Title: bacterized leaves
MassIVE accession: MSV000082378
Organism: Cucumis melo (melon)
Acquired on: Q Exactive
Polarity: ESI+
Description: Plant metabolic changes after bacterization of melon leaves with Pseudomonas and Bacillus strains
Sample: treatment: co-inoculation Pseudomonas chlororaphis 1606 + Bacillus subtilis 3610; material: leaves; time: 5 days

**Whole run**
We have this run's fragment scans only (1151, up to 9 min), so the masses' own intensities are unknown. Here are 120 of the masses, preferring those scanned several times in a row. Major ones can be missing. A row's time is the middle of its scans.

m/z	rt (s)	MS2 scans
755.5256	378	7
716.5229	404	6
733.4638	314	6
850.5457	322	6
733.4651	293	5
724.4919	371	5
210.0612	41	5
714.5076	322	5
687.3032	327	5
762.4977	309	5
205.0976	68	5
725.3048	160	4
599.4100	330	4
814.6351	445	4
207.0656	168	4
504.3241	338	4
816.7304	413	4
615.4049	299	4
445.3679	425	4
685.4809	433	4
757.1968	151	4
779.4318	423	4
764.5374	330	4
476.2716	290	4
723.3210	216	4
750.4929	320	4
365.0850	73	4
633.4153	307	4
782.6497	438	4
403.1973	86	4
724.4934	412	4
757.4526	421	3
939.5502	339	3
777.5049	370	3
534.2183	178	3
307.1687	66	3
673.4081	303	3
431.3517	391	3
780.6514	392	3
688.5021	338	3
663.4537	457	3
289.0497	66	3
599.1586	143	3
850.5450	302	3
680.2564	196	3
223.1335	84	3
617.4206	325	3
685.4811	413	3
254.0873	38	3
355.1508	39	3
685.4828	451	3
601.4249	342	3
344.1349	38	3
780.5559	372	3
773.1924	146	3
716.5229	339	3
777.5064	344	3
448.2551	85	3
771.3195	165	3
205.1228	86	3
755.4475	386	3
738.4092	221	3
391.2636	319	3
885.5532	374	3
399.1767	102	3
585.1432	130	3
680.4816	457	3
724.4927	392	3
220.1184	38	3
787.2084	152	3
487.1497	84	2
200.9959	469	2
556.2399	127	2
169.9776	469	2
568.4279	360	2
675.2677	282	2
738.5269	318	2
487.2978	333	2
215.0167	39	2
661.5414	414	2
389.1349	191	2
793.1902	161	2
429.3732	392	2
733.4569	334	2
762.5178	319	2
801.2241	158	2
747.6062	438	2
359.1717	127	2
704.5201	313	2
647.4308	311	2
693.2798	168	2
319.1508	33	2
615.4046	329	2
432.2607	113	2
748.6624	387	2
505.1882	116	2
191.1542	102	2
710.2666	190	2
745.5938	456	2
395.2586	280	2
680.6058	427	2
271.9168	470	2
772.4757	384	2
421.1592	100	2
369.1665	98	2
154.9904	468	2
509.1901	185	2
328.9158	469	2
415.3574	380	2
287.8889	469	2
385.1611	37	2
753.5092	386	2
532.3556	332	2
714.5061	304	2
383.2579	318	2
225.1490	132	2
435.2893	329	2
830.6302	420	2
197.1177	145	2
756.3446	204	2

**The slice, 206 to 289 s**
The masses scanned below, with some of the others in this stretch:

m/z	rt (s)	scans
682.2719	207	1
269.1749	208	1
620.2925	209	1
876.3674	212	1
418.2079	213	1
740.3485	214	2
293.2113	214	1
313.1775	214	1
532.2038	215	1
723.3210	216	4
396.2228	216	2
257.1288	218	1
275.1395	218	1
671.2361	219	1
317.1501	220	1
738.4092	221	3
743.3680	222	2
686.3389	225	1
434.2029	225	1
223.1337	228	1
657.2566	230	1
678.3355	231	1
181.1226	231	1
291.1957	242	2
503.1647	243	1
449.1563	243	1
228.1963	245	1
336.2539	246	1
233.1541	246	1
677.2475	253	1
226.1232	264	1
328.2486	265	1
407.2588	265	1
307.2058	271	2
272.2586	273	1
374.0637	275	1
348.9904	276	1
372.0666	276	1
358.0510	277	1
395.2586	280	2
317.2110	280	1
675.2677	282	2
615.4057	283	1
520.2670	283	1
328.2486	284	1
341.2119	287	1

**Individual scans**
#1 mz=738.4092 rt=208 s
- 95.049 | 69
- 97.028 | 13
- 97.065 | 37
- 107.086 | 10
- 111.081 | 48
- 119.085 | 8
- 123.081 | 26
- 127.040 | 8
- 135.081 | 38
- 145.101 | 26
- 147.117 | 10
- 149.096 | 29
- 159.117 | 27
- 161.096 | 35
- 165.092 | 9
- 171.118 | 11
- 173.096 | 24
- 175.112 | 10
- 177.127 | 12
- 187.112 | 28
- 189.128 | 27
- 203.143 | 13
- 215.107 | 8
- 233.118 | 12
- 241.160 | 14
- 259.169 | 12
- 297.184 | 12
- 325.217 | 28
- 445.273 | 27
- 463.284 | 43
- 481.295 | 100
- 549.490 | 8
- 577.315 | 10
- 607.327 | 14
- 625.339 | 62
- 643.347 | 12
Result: Formula C38H56O13, ion [M+NH4]+. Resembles Cucurbitacin B 2-O-beta-D-glucoside (C1C=C2C(CC(OC3OC(CO)C(O)C(O)C3O)C(=O)C2(C)C)C2(C)C(=O)CC3(C)C(C(C)(O)C(=O)C=CC(C)(C)OC(C)=O)C(O)CC3(C)C12) but not peak for peak; possibly an isomer.
Assigned peaks: 481.295: C30H41O5+; 325.217: C22H29O2+; 297.184: C20H25O2+; 241.160: C17H21O+; 203.143: C14H19O+; 189.128: C13H17O+; 187.112: C13H15O+; 177.127: C12H17O+; 175.112: C12H15O+; 171.118: C13H15+; 161.096: C11H13O+; 159.117: C12H15+; 149.096: C10H13O+; 147.117: C11H15+; 145.101: C11H13+; 135.081: C9H11O+; 123.081: C8H11O+; 119.085: C9H11+; 111.081: C7H11O+; 107.086: C8H11+; 97.065: C6H9O+; 95.049: C6H7O+

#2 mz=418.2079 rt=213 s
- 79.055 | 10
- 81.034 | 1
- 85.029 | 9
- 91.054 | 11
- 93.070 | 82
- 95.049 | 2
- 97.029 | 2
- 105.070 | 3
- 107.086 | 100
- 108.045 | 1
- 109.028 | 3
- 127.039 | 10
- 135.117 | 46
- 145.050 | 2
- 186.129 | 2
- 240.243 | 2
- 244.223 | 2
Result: Ion C19H32NO9+, likely [M+NH4]+ of C19H28O9; structure open. Confidence 0.99. Likely class: Prenol lipids.
Assigned peaks: 135.117: C10H15+; 127.039: C6H7O3+; 107.086: C8H11+; 93.070: C7H9+; 91.054: C7H7+; 85.029: C4H5O2+; 79.055: C6H7+

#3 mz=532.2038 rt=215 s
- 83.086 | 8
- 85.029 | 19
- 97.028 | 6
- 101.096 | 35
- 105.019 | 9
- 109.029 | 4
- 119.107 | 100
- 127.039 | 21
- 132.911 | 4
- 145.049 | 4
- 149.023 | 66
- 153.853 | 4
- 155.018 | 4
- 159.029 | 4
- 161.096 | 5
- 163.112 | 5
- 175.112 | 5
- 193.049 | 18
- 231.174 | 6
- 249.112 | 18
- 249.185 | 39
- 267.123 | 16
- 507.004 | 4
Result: Ion C23H34NO13+, likely [M+NH4]+ of C23H30O13; structure open. Confidence 0.86.
Assigned peaks: 267.123: C14H19O5+; 249.185: C16H25O2+; 249.112: C14H17O4+; 231.174: C16H23O+; 193.049: C10H9O4+; 175.112: C12H15O+; 163.112: C11H15O+; 161.096: C11H13O+; 159.029: C6H7O5+; 149.023: C8H5O3+; 127.039: C6H7O3+; 119.107: C6H15O2+; 105.019: C3H5O4+; 101.096: C6H13O+; 97.028: C5H5O2+; 85.029: C4H5O2+; 83.086: C6H11+

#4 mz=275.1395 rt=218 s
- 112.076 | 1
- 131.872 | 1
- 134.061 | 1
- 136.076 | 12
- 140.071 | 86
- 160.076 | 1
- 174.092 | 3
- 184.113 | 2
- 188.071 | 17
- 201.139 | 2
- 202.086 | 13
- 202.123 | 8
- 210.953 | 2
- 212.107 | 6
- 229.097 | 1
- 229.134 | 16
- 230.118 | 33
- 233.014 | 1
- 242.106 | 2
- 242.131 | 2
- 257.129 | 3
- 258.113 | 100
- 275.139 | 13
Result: Composition C15H19N2O3+; not identified further. Confidence 0.98.
Assigned peaks: 275.139: C15H19N2O3+ precursor; 258.113: C15H16NO3+; 230.118: C14H16NO2+; 229.134: C14H17N2O+; 212.107: C14H14NO+; 202.123: C13H16NO+; 202.086: C12H12NO2+; 188.071: C11H10NO2+; 140.071: C7H10NO2+; 136.076: C8H10NO+

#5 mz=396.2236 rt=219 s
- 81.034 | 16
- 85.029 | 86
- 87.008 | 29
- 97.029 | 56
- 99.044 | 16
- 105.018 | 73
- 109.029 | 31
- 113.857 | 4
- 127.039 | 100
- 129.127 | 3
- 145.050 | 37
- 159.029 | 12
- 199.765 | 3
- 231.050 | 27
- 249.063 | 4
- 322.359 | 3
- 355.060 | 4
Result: Ion C17H34NO9+, likely [M+NH4]+ of C17H30O9; structure open. Confidence 1.00. Likely class: Fatty Acyls.
Assigned peaks: 159.029: C6H7O5+; 145.050: C6H9O4+; 127.039: C6H7O3+; 109.029: C6H5O2+; 105.018: C3H5O4+; 99.044: C5H7O2+; 97.029: C5H5O2+; 87.008: C3H3O3+; 85.029: C4H5O2+; 81.034: C5H5O+
Ranked candidates for C17H30O9 [M+NH4]+: CCCCCCCCOC1OC(COC(=O)CC(=O)O)C(O)C(O)C1O (in silico) (0.17); something else (0.83)

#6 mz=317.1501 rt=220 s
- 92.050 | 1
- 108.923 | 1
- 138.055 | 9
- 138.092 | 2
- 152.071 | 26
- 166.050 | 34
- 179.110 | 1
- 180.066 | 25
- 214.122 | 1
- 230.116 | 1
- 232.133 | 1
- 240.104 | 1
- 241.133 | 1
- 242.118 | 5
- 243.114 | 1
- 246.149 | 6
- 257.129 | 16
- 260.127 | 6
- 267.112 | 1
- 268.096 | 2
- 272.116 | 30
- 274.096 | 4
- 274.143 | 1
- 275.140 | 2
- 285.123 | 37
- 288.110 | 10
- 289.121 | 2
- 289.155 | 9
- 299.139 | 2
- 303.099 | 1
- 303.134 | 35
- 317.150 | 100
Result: Ion C17H21N2O4+, likely [M+H]+ of C17H20N2O4; structure open. Confidence 0.73.
Assigned peaks: 317.150: C17H21N2O4+ precursor; 303.134: C16H19N2O4+; 299.139: C17H19N2O3+; 289.155: C16H21N2O3+; 288.110: C15H16N2O4+•; 285.123: C16H17N2O3+; 275.140: C15H19N2O3+; 274.096: C14H14N2O4+•; 272.116: C15H16N2O3+•; 268.096: C16H14NO3+; 260.127: C15H18NO3+; 257.129: C15H17N2O2+; 246.149: C15H20NO2+; 242.118: C15H16NO2+; 180.066: C9H10NO3+; 166.050: C8H8NO3+; 152.071: C8H10NO2+; 138.092: C8H12NO+; 138.055: C7H8NO2+

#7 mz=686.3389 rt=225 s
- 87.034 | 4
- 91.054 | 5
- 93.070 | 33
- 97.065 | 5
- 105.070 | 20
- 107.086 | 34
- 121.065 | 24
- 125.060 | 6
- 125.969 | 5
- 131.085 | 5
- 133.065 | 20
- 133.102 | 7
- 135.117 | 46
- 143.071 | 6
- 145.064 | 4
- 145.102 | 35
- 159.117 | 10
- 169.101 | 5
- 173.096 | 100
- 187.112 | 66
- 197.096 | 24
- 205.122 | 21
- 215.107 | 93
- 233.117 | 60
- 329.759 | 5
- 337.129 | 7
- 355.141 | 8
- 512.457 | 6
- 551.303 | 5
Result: Ranked ion formulas (unconfirmed): C33H52NO14+ 0.65. Top candidate: [M+NH4]+ of C33H48O14. If C33H52NO14+: assigned product ions: 337.129 C17H21O7+, 233.117 C14H17O3+, 215.107 C14H15O2+, 205.122 C13H17O2+, 197.096 C14H13O+, 187.112 C13H15O+, 173.096 C12H13O+, 169.101 C13H13+, 159.117 C12H15+, 145.102 C11H13+, 145.064 C10H9O+, 143.071 C7H11O3+, 135.117 C10H15+, 133.102 C10H13+, 133.065 C9H9O+, 131.085 C10H11+, 125.060 C7H9O2+, 121.065 C8H9O+, 107.086 C8H11+, 105.070 C8H9+, 97.065 C6H9O+, 93.070 C7H9+, 91.054 C7H7+. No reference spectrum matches.

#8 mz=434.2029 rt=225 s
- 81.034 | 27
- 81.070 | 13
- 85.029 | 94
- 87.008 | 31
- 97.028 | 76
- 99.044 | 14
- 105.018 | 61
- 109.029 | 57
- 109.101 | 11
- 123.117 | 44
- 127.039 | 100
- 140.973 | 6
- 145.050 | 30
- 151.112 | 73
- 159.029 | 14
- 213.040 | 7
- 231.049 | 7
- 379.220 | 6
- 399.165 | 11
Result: Ion C19H32NO10+, likely [M+NH4]+ of C19H28O10; structure open. Confidence 1.00.
Assigned peaks: 399.165: C19H27O9+; 213.040: C9H9O6+; 159.029: C6H7O5+; 151.112: C10H15O+; 145.050: C6H9O4+; 127.039: C6H7O3+; 123.117: C9H15+; 109.101: C8H13+; 109.029: C6H5O2+; 105.018: C3H5O4+; 99.044: C5H7O2+; 97.028: C5H5O2+; 87.008: C3H3O3+; 85.029: C4H5O2+; 81.070: C6H9+; 81.034: C5H5O+

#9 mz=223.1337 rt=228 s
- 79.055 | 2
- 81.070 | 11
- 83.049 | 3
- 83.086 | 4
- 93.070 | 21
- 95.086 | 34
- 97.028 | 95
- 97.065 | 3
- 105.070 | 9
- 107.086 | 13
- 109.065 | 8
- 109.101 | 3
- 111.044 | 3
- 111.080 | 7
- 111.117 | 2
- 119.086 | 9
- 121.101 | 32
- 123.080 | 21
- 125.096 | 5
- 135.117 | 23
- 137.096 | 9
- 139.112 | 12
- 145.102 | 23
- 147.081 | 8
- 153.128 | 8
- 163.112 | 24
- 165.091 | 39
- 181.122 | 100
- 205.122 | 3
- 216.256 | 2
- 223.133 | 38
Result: Composition C13H19O3+; not identified further. Confidence 0.99.
Assigned peaks: 223.133: C13H19O3+ precursor; 181.122: C11H17O2+; 165.091: C10H13O2+; 163.112: C11H15O+; 153.128: C10H17O+; 147.081: C10H11O+; 145.102: C11H13+; 139.112: C9H15O+; 137.096: C9H13O+; 135.117: C10H15+; 125.096: C8H13O+; 123.080: C8H11O+; 121.101: C9H13+; 119.086: C9H11+; 111.080: C7H11O+; 109.065: C7H9O+; 107.086: C8H11+; 105.070: C8H9+; 97.028: C5H5O2+; 95.086: C7H11+; 93.070: C7H9+; 83.086: C6H11+; 81.070: C6H9+

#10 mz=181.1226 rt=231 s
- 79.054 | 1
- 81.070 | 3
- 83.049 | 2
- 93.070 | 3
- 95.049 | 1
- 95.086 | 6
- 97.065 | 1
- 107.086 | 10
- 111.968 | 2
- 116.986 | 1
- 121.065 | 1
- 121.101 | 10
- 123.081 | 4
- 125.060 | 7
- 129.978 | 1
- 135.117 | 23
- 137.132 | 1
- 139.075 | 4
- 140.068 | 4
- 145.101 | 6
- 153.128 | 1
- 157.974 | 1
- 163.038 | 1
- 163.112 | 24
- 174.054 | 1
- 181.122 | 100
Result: Neutral formula C11H16O2 ([M+H]+); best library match Dihydroactinidiolide, SMILES CC1(C)CCCC2(C)OC(=O)C=C12. (Organoheterocyclic compounds / Benzofurans).
Assigned peaks: 181.122: C11H17O2+ precursor; 163.112: C11H15O+; 153.128: C10H17O+; 145.101: C11H13+; 139.075: C8H11O2+; 137.132: C10H17+; 135.117: C10H15+; 125.060: C7H9O2+; 123.081: C8H11O+; 121.101: C9H13+; 107.086: C8H11+; 95.086: C7H11+; 93.070: C7H9+; 81.070: C6H9+

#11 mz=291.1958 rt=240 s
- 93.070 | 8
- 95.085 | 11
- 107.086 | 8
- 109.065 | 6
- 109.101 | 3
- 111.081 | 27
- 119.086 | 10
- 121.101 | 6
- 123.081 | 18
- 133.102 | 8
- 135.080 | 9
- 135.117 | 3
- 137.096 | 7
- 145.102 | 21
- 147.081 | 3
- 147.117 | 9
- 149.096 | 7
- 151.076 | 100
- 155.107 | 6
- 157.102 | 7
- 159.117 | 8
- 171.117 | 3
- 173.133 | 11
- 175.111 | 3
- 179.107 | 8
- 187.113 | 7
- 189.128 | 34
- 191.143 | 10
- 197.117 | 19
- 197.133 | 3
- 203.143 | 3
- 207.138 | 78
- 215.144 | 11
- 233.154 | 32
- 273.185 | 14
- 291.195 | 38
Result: Composition C18H27O3+; not identified further. Confidence 0.99.
Assigned peaks: 291.195: C18H27O3+ precursor; 273.185: C18H25O2+; 233.154: C15H21O2+; 215.144: C15H19O+; 207.138: C13H19O2+; 197.117: C11H17O3+; 191.143: C13H19O+; 189.128: C13H17O+; 187.113: C13H15O+; 179.107: C11H15O2+; 173.133: C13H17+; 159.117: C12H15+; 157.102: C12H13+; 155.107: C9H15O2+; 151.076: C9H11O2+; 149.096: C10H13O+; 147.117: C11H15+; 145.102: C11H13+; 137.096: C9H13O+; 135.080: C9H11O+; 133.102: C10H13+; 123.081: C8H11O+; 121.101: C9H13+; 119.086: C9H11+; 111.081: C7H11O+; 109.065: C7H9O+; 107.086: C8H11+; 95.085: C7H11+; 93.070: C7H9+

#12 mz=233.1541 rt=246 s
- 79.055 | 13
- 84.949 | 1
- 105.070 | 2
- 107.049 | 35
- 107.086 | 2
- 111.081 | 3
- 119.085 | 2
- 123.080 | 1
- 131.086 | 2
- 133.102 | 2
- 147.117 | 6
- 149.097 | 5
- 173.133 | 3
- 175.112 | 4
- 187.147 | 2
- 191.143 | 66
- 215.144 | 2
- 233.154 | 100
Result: Composition C15H21O2+; not identified further. Confidence 1.00.
Assigned peaks: 233.154: C15H21O2+ precursor; 191.143: C13H19O+; 175.112: C12H15O+; 173.133: C13H17+; 149.097: C10H13O+; 147.117: C11H15+; 111.081: C7H11O+; 107.049: C7H7O+; 79.055: C6H7+

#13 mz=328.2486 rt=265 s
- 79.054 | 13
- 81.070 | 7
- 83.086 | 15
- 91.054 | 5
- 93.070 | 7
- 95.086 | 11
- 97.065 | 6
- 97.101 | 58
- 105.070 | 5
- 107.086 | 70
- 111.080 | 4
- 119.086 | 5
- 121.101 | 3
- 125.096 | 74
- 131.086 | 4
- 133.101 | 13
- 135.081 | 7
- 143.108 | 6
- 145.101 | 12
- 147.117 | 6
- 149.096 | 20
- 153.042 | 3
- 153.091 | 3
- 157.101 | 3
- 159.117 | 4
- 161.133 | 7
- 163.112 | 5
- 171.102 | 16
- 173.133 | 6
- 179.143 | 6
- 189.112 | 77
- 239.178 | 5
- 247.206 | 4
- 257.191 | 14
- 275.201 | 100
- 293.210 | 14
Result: Ion C18H34NO4+, likely [M+NH4]+ of C18H30O4; structure open. Confidence 0.96.
Assigned peaks: 275.201: C18H27O2+; 257.191: C18H25O+; 189.112: C9H17O4+; 179.143: C12H19O+; 173.133: C13H17+; 171.102: C9H15O3+; 163.112: C11H15O+; 161.133: C12H17+; 159.117: C12H15+; 149.096: C10H13O+; 147.117: C11H15+; 145.101: C11H13+; 143.108: C8H15O2+; 135.081: C9H11O+; 133.101: C10H13+; 125.096: C8H13O+; 119.086: C9H11+; 107.086: C8H11+; 105.070: C8H9+; 97.101: C7H13+; 97.065: C6H9O+; 95.086: C7H11+; 93.070: C7H9+; 91.054: C7H7+; 83.086: C6H11+; 81.070: C6H9+; 79.054: C6H7+

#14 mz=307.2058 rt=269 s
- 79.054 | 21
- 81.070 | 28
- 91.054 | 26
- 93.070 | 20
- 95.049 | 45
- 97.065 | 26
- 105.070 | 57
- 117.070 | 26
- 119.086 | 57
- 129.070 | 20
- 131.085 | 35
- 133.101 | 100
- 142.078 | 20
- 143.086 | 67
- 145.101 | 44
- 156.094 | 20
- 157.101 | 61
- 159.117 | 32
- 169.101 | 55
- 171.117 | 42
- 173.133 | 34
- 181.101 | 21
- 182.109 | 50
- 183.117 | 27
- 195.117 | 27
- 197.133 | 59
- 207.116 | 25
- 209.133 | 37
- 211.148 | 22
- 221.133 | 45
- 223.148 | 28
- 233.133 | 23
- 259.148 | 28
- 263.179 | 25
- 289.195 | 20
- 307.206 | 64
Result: Best ion formula, uncertain: C22H27O+. Confidence 0.81.
Assigned peaks: 307.206: C22H27O+ precursor; 289.195: C22H25+; 263.179: C20H23+; 259.148: C20H19+; 233.133: C18H17+; 223.148: C17H19+; 221.133: C17H17+; 211.148: C16H19+; 209.133: C16H17+; 207.116: C16H15+; 197.133: C15H17+; 195.117: C15H15+; 183.117: C14H15+; 182.109: C14H14+•; 181.101: C14H13+; 173.133: C13H17+; 171.117: C13H15+; 169.101: C13H13+; 159.117: C12H15+; 157.101: C12H13+; 156.094: C12H12+•; 145.101: C11H13+; 143.086: C11H11+; 142.078: C11H10+•; 133.101: C10H13+; 131.085: C10H11+; 129.070: C10H9+; 119.086: C9H11+; 117.070: C9H9+; 105.070: C8H9+; 97.065: C6H9O+; 95.049: C6H7O+; 93.070: C7H9+; 91.054: C7H7+; 81.070: C6H9+; 79.054: C6H7+

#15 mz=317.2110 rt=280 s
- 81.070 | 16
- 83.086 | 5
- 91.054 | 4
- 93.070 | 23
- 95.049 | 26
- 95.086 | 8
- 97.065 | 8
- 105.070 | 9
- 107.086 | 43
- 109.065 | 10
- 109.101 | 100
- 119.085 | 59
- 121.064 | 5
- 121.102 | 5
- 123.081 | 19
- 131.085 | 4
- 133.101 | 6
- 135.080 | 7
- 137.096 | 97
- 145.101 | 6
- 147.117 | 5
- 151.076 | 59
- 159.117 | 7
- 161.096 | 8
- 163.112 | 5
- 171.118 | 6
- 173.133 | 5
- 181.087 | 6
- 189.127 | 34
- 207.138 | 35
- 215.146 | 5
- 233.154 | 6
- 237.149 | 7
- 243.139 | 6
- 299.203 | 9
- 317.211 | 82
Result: Ion C20H29O3+, likely [M+H]+ of C20H28O3; structure open. Confidence 0.80.
Assigned peaks: 317.211: C20H29O3+ precursor; 237.149: C14H21O3+; 233.154: C15H21O2+; 207.138: C13H19O2+; 189.127: C13H17O+; 181.087: C10H13O3+; 173.133: C13H17+; 171.118: C13H15+; 163.112: C11H15O+; 161.096: C11H13O+; 159.117: C12H15+; 151.076: C9H11O2+; 147.117: C11H15+; 145.101: C11H13+; 137.096: C9H13O+; 135.080: C9H11O+; 133.101: C10H13+; 131.085: C10H11+; 123.081: C8H11O+; 121.102: C9H13+; 121.064: C8H9O+; 119.085: C9H11+; 109.101: C8H13+; 109.065: C7H9O+; 107.086: C8H11+; 105.070: C8H9+; 97.065: C6H9O+; 95.086: C7H11+; 95.049: C6H7O+; 93.070: C7H9+; 91.054: C7H7+; 83.086: C6H11+; 81.070: C6H9+
Ranked candidates for C20H28O3 [M+H]+: hydroxyretinoate, CC(C=CC1=C(C)C(O)CCC1(C)C)=CC=CC(C)=CC(=O)O (0.18); CC(C=CC1=C(C)C(=O)C(O)CC1(C)C)=CC=CC(C)=CCO (0.07); CC(C=CC=C(C)C=CC(=O)C1(C)CC(O)CC1(C)C)=CC=O (0.05); CC(C=CC=C(C)C=CC12OC1(C)CC(O)CC2(C)C)=CC=O (in silico) (0.03); something else (0.67)

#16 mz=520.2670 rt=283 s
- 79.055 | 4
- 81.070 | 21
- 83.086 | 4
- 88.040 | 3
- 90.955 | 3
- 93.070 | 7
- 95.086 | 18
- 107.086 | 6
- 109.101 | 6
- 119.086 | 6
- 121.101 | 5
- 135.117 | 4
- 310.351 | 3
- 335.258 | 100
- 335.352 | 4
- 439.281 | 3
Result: Composition C24H43NO9P+; not identified further. Confidence 0.99. Likely class: Glycerophospholipids.
Assigned peaks: 335.258: C21H35O3+; 121.101: C9H13+; 119.086: C9H11+; 109.101: C8H13+; 107.086: C8H11+; 95.086: C7H11+; 93.070: C7H9+; 81.070: C6H9+; 79.055: C6H7+

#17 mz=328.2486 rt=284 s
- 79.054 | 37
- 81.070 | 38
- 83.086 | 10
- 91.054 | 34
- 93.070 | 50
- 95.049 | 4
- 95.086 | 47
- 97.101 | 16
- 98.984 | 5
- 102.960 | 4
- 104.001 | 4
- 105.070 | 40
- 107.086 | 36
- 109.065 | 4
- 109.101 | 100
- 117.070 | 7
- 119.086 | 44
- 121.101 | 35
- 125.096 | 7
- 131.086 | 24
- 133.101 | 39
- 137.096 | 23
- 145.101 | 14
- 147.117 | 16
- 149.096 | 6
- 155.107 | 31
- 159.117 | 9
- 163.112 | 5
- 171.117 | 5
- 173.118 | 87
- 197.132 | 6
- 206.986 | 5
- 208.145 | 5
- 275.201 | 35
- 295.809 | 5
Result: Composition C18H34NO4+; not identified further. Confidence 1.00.
Assigned peaks: 275.201: C18H27O2+; 197.132: C15H17+; 173.118: C9H17O3+; 171.117: C13H15+; 163.112: C11H15O+; 159.117: C12H15+; 155.107: C9H15O2+; 149.096: C10H13O+; 147.117: C11H15+; 145.101: C11H13+; 137.096: C9H13O+; 133.101: C10H13+; 131.086: C10H11+; 125.096: C8H13O+; 121.101: C9H13+; 119.086: C9H11+; 117.070: C9H9+; 109.101: C8H13+; 109.065: C7H9O+; 107.086: C8H11+; 105.070: C8H9+; 97.101: C7H13+; 95.086: C7H11+; 95.049: C6H7O+; 93.070: C7H9+; 91.054: C7H7+; 83.086: C6H11+; 81.070: C6H9+; 79.054: C6H7+

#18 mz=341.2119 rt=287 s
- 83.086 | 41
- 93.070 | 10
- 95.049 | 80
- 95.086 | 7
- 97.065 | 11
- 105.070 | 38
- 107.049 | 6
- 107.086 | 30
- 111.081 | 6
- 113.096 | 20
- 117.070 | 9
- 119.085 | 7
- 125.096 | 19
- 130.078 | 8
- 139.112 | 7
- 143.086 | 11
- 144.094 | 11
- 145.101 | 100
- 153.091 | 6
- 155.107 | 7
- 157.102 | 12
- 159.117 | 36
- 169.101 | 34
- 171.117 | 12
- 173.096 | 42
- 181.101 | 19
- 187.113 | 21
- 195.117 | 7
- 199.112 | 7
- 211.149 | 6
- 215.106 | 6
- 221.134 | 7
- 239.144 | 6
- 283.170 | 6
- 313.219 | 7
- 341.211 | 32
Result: Composition C22H29O3+; not identified further. Confidence 0.99.
Assigned peaks: 341.211: C22H29O3+ precursor; 283.170: C19H23O2+; 239.144: C17H19O+; 221.134: C17H17+; 211.149: C16H19+; 199.112: C14H15O+; 195.117: C15H15+; 187.113: C13H15O+; 181.101: C14H13+; 173.096: C12H13O+; 171.117: C13H15+; 169.101: C13H13+; 159.117: C12H15+; 157.102: C12H13+; 155.107: C9H15O2+; 153.091: C9H13O2+; 145.101: C11H13+; 144.094: C11H12+•; 143.086: C11H11+; 139.112: C9H15O+; 125.096: C8H13O+; 119.085: C9H11+; 117.070: C9H9+; 113.096: C7H13O+; 111.081: C7H11O+; 107.086: C8H11+; 107.049: C7H7O+; 105.070: C8H9+; 97.065: C6H9O+; 95.086: C7H11+; 95.049: C6H7O+; 93.070: C7H9+; 83.086: C6H11+

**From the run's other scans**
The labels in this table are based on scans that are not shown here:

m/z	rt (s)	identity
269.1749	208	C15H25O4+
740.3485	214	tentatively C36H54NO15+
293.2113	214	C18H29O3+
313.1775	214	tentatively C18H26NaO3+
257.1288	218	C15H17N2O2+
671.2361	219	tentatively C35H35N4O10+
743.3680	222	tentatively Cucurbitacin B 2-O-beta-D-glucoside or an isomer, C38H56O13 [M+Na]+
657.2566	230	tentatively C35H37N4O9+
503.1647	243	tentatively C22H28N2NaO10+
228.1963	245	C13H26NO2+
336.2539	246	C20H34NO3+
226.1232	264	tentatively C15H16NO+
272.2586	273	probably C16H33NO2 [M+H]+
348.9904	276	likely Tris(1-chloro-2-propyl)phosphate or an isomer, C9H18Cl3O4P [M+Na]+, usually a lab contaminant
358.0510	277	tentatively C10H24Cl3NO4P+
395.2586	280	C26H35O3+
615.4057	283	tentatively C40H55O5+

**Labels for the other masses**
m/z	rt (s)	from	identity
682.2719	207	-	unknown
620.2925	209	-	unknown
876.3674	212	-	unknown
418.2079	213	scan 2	probably C19H28O9 [M+NH4]+
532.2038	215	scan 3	probably C23H30O13 [M+NH4]+
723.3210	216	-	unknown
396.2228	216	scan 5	probably C17H30O9 [M+NH4]+
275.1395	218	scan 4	C15H19N2O3+
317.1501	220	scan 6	probably C17H20N2O4 [M+H]+
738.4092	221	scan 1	tentatively Cucurbitacin B 2-O-beta-D-glucoside or an isomer, C38H56O13 [M+NH4]+
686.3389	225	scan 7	unknown
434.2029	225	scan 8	probably C19H28O10 [M+NH4]+
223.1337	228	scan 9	C13H19O3+
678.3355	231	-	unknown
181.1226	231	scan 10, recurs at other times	putatively Dihydroactinidiolide, C11H16O2 [M+H]+ (perhaps background, or a peak's tail)
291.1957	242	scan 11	C18H27O3+
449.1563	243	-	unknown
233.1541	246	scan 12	C15H21O2+
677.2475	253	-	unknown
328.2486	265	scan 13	probably C18H30O4 [M+NH4]+
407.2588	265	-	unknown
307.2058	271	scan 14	tentatively C22H27O+
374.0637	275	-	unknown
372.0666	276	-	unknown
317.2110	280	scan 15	probably C20H28O3 [M+H]+
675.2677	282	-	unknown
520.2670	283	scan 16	C24H43NO9P+
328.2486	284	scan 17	C18H34NO4+
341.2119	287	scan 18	C22H29O3+